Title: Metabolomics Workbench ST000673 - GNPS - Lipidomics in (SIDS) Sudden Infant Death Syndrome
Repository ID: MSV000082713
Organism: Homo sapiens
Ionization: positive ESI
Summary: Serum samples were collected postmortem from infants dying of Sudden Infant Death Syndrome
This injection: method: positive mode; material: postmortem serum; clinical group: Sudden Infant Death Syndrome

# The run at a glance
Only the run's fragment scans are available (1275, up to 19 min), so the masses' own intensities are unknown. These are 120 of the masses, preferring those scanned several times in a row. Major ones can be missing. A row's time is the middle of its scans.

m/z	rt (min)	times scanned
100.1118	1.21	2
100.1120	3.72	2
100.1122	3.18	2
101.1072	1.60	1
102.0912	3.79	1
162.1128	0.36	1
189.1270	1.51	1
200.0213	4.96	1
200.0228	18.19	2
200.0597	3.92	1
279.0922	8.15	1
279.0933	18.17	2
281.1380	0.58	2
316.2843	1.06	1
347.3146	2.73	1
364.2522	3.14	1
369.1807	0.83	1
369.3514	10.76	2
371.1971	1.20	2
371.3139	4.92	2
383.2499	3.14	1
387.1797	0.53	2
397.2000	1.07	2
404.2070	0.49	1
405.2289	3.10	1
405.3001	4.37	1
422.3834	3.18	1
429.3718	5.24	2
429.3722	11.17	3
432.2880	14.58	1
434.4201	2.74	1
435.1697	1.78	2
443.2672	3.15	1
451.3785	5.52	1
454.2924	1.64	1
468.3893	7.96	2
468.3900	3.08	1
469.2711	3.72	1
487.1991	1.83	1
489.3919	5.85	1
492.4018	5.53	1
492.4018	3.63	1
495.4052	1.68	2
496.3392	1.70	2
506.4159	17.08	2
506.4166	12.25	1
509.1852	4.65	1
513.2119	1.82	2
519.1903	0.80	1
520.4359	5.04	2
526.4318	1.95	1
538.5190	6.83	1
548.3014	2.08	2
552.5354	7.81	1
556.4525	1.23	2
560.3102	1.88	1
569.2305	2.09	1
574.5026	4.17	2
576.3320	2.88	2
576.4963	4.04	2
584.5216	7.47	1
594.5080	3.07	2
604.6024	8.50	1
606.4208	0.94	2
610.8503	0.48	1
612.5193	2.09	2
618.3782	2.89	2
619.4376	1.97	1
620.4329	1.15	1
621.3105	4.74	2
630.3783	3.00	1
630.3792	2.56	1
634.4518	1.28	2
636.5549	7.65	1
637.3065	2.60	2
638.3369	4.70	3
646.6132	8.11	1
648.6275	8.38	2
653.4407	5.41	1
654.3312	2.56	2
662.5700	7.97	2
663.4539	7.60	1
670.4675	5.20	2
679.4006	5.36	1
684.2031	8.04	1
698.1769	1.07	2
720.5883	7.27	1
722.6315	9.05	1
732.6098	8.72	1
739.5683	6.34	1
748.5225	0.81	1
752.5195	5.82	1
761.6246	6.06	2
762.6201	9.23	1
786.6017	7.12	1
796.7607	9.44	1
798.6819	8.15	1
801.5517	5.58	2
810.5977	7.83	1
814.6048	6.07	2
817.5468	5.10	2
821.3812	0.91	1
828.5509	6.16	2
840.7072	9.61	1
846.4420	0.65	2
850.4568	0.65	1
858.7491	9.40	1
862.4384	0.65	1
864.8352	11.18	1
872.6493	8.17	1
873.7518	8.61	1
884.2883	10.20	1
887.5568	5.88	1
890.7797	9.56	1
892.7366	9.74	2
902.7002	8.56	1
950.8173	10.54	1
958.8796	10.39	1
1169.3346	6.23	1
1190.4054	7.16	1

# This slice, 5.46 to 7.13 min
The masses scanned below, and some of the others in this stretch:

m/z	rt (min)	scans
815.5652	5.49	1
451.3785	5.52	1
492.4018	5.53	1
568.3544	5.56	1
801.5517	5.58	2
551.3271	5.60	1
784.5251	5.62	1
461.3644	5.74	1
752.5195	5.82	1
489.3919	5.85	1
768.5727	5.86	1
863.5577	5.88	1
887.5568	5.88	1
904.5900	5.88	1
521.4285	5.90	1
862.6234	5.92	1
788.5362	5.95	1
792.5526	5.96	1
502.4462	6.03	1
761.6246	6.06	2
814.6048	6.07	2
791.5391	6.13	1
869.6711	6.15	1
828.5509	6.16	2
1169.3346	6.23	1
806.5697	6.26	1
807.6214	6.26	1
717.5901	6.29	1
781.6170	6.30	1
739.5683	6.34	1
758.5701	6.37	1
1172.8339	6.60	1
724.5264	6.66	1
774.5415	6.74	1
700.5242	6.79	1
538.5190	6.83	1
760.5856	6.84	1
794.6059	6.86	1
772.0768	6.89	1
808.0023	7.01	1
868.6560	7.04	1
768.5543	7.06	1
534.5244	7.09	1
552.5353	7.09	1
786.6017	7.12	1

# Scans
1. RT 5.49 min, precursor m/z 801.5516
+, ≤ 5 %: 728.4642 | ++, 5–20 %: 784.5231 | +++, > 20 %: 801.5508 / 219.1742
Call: [M+NH4]+ of C48H69N3O6; best candidate, uncertain: Irganox 3114, CC(C)(C)c1cc(Cn2c(=O)n(Cc3cc(C(C)(C)C)c(O)c(C(C)(C)C)c3)c(=O)n(Cc3cc(C(C)(C)C)c(O)c(C(C)(C)C)c3)c2=O)cc(C(C)(C)C)c1O. Class: Benzene and substituted derivatives.
Candidates for C48H69N3O6 [M+NH4]+, with the chance of each: Irganox 3114, CC(C)(C)c1cc(Cn2c(=O)n(Cc3cc(C(C)(C)C)c(O)c(C(C)(C)C)c3)c(=O)n(Cc3cc(C(C)(C)C)c(O)c(C(C)(C)C)c3)c2=O)cc(C(C)(C)C)c1O, p=0.65; other, p=0.35
Fragment ions: m/z 219.1742 C15H23O+; m/z 784.5231 C48H70N3O6+ (loss of NH3); m/z 801.5508 precursor

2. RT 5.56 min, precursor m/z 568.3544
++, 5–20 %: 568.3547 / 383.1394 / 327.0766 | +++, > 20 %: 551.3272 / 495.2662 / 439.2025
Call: C34H51NO4P+; most likely C34H47O4P as [M+NH4]+. No structure assigned.
Candidates for C34H47O4P [M+NH4]+, with the chance of each: bis(2,4-ditert-butylphenyl) phenyl phosphate, CC(C)(C)c1ccc(OP(=O)(Oc2ccccc2)Oc2ccc(C(C)(C)C)cc2C(C)(C)C)c(C(C)(C)C)c1, p=0.22; CC(C)(C)c1ccc(OP(=O)(Oc2ccc(C(C)(C)C)cc2)Oc2ccc(C(C)(C)C)cc2C(C)(C)C)cc1 (in silico), p=0.12; other, p=0.66
Fragment ions: m/z 327.0766 C18H16O4P+; m/z 383.1394 C22H24O4P+ (loss of C12H27N); m/z 439.2025 C26H32O4P+ (loss of C8H19N); m/z 495.2662 C30H40O4P+ (loss of C4H11N); m/z 551.3272 C34H48O4P+ (loss of NH3); m/z 568.3547 precursor

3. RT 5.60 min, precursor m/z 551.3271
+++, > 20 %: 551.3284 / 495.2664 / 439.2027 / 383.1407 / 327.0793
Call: Elutes with scan 2, and the two masses fit one molecule, C34H47O4P, as [M+NH4]+ there and [M+H]+ here. [M+H]+ of C34H47O4P; best candidate, uncertain: bis(2,4-ditert-butylphenyl) phenyl phosphate, CC(C)(C)c1ccc(OP(=O)(Oc2ccccc2)Oc2ccc(C(C)(C)C)cc2C(C)(C)C)c(C(C)(C)C)c1. Class: Organic phosphoric acids and derivatives.
Candidates for C34H47O4P [M+H]+, with the chance of each: bis(2,4-ditert-butylphenyl) phenyl phosphate, CC(C)(C)c1ccc(OP(=O)(Oc2ccccc2)Oc2ccc(C(C)(C)C)cc2C(C)(C)C)c(C(C)(C)C)c1, p=0.55; other, p=0.45
Fragment ions: m/z 327.0793 C18H16O4P+; m/z 383.1407 C22H24O4P+ (loss of C12H24); m/z 439.2027 C26H32O4P+ (loss of C8H16); m/z 495.2664 C30H40O4P+ (loss of C4H8); m/z 551.3284 precursor

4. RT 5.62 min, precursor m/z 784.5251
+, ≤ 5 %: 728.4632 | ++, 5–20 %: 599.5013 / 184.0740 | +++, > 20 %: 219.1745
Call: Elutes with scan 1, and together they fit one molecule, C48H69N3O6, as [M+NH4]+ there and [M+H]+ here. That would make the ion C48H70N3O6+.
Fragment ions: m/z 219.1745 C15H23O+

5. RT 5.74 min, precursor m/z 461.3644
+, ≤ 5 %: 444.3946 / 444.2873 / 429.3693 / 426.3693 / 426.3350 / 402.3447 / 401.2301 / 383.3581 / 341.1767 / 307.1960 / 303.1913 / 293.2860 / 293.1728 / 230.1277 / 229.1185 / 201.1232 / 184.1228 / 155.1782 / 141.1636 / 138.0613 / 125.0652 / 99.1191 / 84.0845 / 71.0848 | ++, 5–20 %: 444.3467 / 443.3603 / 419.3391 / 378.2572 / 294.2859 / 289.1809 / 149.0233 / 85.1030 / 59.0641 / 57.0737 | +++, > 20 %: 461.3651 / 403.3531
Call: Low-mass fragments fit 141.1636 C10H21+, 71.0848 C5H11+. No confident formula. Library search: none.

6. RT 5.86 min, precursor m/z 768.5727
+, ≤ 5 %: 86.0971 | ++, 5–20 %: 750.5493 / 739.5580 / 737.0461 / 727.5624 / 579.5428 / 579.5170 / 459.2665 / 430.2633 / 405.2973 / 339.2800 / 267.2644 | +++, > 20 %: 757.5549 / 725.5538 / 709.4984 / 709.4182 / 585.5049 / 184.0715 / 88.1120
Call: Neutral losses: C3H9N to 709.4984. Low-mass fragments fit 88.1120 C5H14N+. No confident formula. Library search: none.

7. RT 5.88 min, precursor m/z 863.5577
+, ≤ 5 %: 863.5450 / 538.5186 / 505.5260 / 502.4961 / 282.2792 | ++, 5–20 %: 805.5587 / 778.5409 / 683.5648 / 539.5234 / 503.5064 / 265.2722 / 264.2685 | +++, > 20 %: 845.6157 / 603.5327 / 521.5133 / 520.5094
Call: Ion formula probably C45H84O13P+.

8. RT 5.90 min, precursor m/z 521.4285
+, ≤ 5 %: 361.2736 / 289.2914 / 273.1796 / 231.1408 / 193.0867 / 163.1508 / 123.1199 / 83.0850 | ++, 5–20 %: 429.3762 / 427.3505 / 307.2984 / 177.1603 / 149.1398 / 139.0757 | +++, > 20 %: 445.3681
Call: Low-mass fragments fit 149.1398 C5H17N4O+. Tentative formulas, best first: C31H57N2O4+ 0.09. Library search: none.

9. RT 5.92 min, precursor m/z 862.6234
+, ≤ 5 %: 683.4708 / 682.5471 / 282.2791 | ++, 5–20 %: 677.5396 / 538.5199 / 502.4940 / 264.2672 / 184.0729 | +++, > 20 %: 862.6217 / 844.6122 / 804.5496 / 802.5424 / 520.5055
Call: Tentatively the lipid Hex2Cer 34:1;O2 (C46H87NO13, [M+H]+).
Fragment ions: m/z 264.2672 C18H34N+; m/z 538.5199 C34H68NO3+; m/z 802.5424 C43H78O13+•; m/z 804.5496 C42H78NO13+ (loss of C4H10); m/z 844.6122 C46H86NO12+ (loss of H2O); m/z 862.6217 precursor

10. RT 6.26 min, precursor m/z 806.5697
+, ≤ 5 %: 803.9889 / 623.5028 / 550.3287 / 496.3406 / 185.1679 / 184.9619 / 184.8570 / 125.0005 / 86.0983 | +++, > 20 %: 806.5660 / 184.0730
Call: phosphatidylcholine; PC 38:6; C46H80NO8P; [M+H]+.
Fragment ions: m/z 125.0005 C2H6O4P+; m/z 184.0730 C5H15NO4P+; m/z 806.5660 precursor

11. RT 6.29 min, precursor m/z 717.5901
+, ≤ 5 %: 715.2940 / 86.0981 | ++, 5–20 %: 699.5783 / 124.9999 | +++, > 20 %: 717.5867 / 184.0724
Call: sphingomyelin; SM 35:1;O2; C40H81N2O6P; [M+H]+.
Fragment ions: m/z 124.9999 C2H6O4P+; m/z 184.0724 C5H15NO4P+; m/z 699.5783 C40H80N2O5P+ (loss of H2O); m/z 717.5867 precursor

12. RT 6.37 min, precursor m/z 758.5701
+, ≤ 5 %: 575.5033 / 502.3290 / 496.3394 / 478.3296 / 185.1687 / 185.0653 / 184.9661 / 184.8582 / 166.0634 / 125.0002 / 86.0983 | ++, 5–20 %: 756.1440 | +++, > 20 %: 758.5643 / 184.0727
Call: Fragments are those of a phosphatidylcholine. Mass fits PC 34:2, C42H80NO8P, as [M+H]+.
Fragment ions: m/z 125.0002 C2H6O4P+; m/z 184.0727 C5H15NO4P+; m/z 496.3394 C24H51NO7P+; m/z 758.5643 precursor

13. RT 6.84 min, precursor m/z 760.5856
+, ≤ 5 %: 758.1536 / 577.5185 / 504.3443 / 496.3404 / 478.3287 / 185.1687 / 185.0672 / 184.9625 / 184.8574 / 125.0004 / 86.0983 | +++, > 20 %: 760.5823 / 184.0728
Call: phosphatidylcholine; PC 34:1; C42H82NO8P; [M+H]+.
Fragment ions: m/z 125.0004 C2H6O4P+; m/z 184.0728 C5H15NO4P+; m/z 496.3404 C24H51NO7P+; m/z 760.5823 precursor

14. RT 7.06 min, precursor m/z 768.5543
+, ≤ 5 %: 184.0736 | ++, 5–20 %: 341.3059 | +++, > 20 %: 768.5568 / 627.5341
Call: Ion formula C43H79NO8P+; adduct and structure open.
Fragment ions: m/z 184.0736 C5H15NO4P+; m/z 341.3059 C21H41O3+; m/z 627.5341 C41H71O4+ (loss of C2H8NO4P); m/z 768.5568 precursor

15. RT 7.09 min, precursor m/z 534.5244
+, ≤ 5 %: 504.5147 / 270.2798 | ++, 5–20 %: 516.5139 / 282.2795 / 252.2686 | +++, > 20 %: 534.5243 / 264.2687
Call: Ion formula C35H68NO2+; adduct and structure open. Class: Sphingolipids.
Fragment ions: m/z 252.2686 C17H34N+; m/z 264.2687 C18H34N+; m/z 282.2795 C18H36NO+; m/z 504.5147 C34H66NO+ (loss of CH2O); m/z 516.5139 C35H66NO+ (loss of H2O); m/z 534.5243 precursor

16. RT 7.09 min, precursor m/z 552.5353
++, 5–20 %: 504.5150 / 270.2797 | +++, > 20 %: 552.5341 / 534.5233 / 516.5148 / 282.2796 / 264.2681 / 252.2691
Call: [M+H]+ of Cer 18:1;O2/17:0, C35H69NO3 (rule-based lipid annotation).
Fragment ions: m/z 252.2691 C17H34N+; m/z 264.2681 C18H34N+; m/z 270.2797 C17H36NO+; m/z 282.2796 C18H36NO+; m/z 504.5150 C34H66NO+ (loss of CH4O2); m/z 516.5148 C35H66NO+ (loss of 2 H2O); m/z 534.5233 C35H68NO2+ (loss of H2O); m/z 552.5341 precursor

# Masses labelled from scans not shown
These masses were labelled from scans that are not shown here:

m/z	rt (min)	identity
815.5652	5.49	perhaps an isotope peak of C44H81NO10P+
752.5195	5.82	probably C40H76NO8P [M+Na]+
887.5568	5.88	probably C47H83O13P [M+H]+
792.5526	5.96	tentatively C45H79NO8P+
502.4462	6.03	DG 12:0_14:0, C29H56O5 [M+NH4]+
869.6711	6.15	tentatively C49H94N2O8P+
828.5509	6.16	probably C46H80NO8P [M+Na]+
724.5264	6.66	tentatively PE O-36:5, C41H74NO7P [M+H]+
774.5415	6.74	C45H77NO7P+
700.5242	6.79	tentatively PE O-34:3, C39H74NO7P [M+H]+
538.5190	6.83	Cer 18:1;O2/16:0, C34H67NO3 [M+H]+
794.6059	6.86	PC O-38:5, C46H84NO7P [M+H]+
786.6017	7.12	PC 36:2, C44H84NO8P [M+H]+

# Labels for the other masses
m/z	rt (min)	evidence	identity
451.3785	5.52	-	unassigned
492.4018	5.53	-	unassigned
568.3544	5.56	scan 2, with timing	probably [M+NH4]+ of the molecule that gives 551.3271 (tentatively bis(2,4-ditert-butylphenyl) phenyl phosphate), usually a lab contaminant
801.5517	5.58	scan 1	tentatively Irganox 3114, C48H69N3O6 [M+NH4]+, usually a lab contaminant
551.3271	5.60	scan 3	tentatively bis(2,4-ditert-butylphenyl) phenyl phosphate, C34H47O4P [M+H]+, usually a lab contaminant
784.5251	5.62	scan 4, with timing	probably [M+H]+ of the molecule that gives 801.5517 (tentatively Irganox 3114), usually a lab contaminant
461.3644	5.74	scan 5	unassigned
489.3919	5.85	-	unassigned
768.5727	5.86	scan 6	unassigned
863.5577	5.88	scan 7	tentatively C45H84O13P+
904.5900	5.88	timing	probably [M+NH4]+ of the molecule that gives 887.5568 (C47H83O13P)
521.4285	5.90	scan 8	unassigned
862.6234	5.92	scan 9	tentatively Hex2Cer 34:1;O2, C46H87NO13 [M+H]+
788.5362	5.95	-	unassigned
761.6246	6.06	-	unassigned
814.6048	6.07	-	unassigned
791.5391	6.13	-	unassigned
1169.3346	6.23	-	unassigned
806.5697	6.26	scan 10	PC 38:6, C46H80NO8P [M+H]+
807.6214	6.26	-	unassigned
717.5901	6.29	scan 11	SM 35:1;O2, C40H81N2O6P [M+H]+
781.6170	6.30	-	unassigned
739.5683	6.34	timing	probably [M+Na]+ of the molecule that gives 717.5901 (SM 35:1;O2)
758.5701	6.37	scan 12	PC 34:2, C42H80NO8P [M+H]+
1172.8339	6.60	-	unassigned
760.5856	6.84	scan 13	PC 34:1, C42H82NO8P [M+H]+
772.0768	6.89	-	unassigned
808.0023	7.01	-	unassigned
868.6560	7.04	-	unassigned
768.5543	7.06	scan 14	C43H79NO8P+
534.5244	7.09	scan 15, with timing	probably [M+H-H2O]+ of the molecule that gives 552.5353 (Cer 18:1;O2/17:0)
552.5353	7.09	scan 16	Cer 18:1;O2/17:0, C35H69NO3 [M+H]+

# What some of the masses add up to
- At 5.58 min, 2 masses probably come from one molecule, tentatively Irganox 3114 (C48H69N3O6), usually a lab contaminant: 801.5517 [M+NH4]+ and 784.5251 [M+H]+.
- At 5.60 min, 2 masses probably come from one molecule, tentatively bis(2,4-ditert-butylphenyl) phenyl phosphate (C34H47O4P), usually a lab contaminant: 551.3271 [M+H]+ and 568.3544 [M+NH4]+.
- At 5.88 min, 2 masses probably come from one molecule, C47H83O13P: 887.5568 [M+H]+ and 904.5900 [M+NH4]+.
- At 6.29 min, 2 masses probably come from one molecule, SM 35:1;O2 (C40H81N2O6P): 717.5901 [M+H]+ and 739.5683 [M+Na]+.
- At 7.09 min, 2 masses probably come from one molecule, Cer 18:1;O2/17:0 (C35H69NO3): 552.5353 [M+H]+ and 534.5244 [M+H-H2O]+.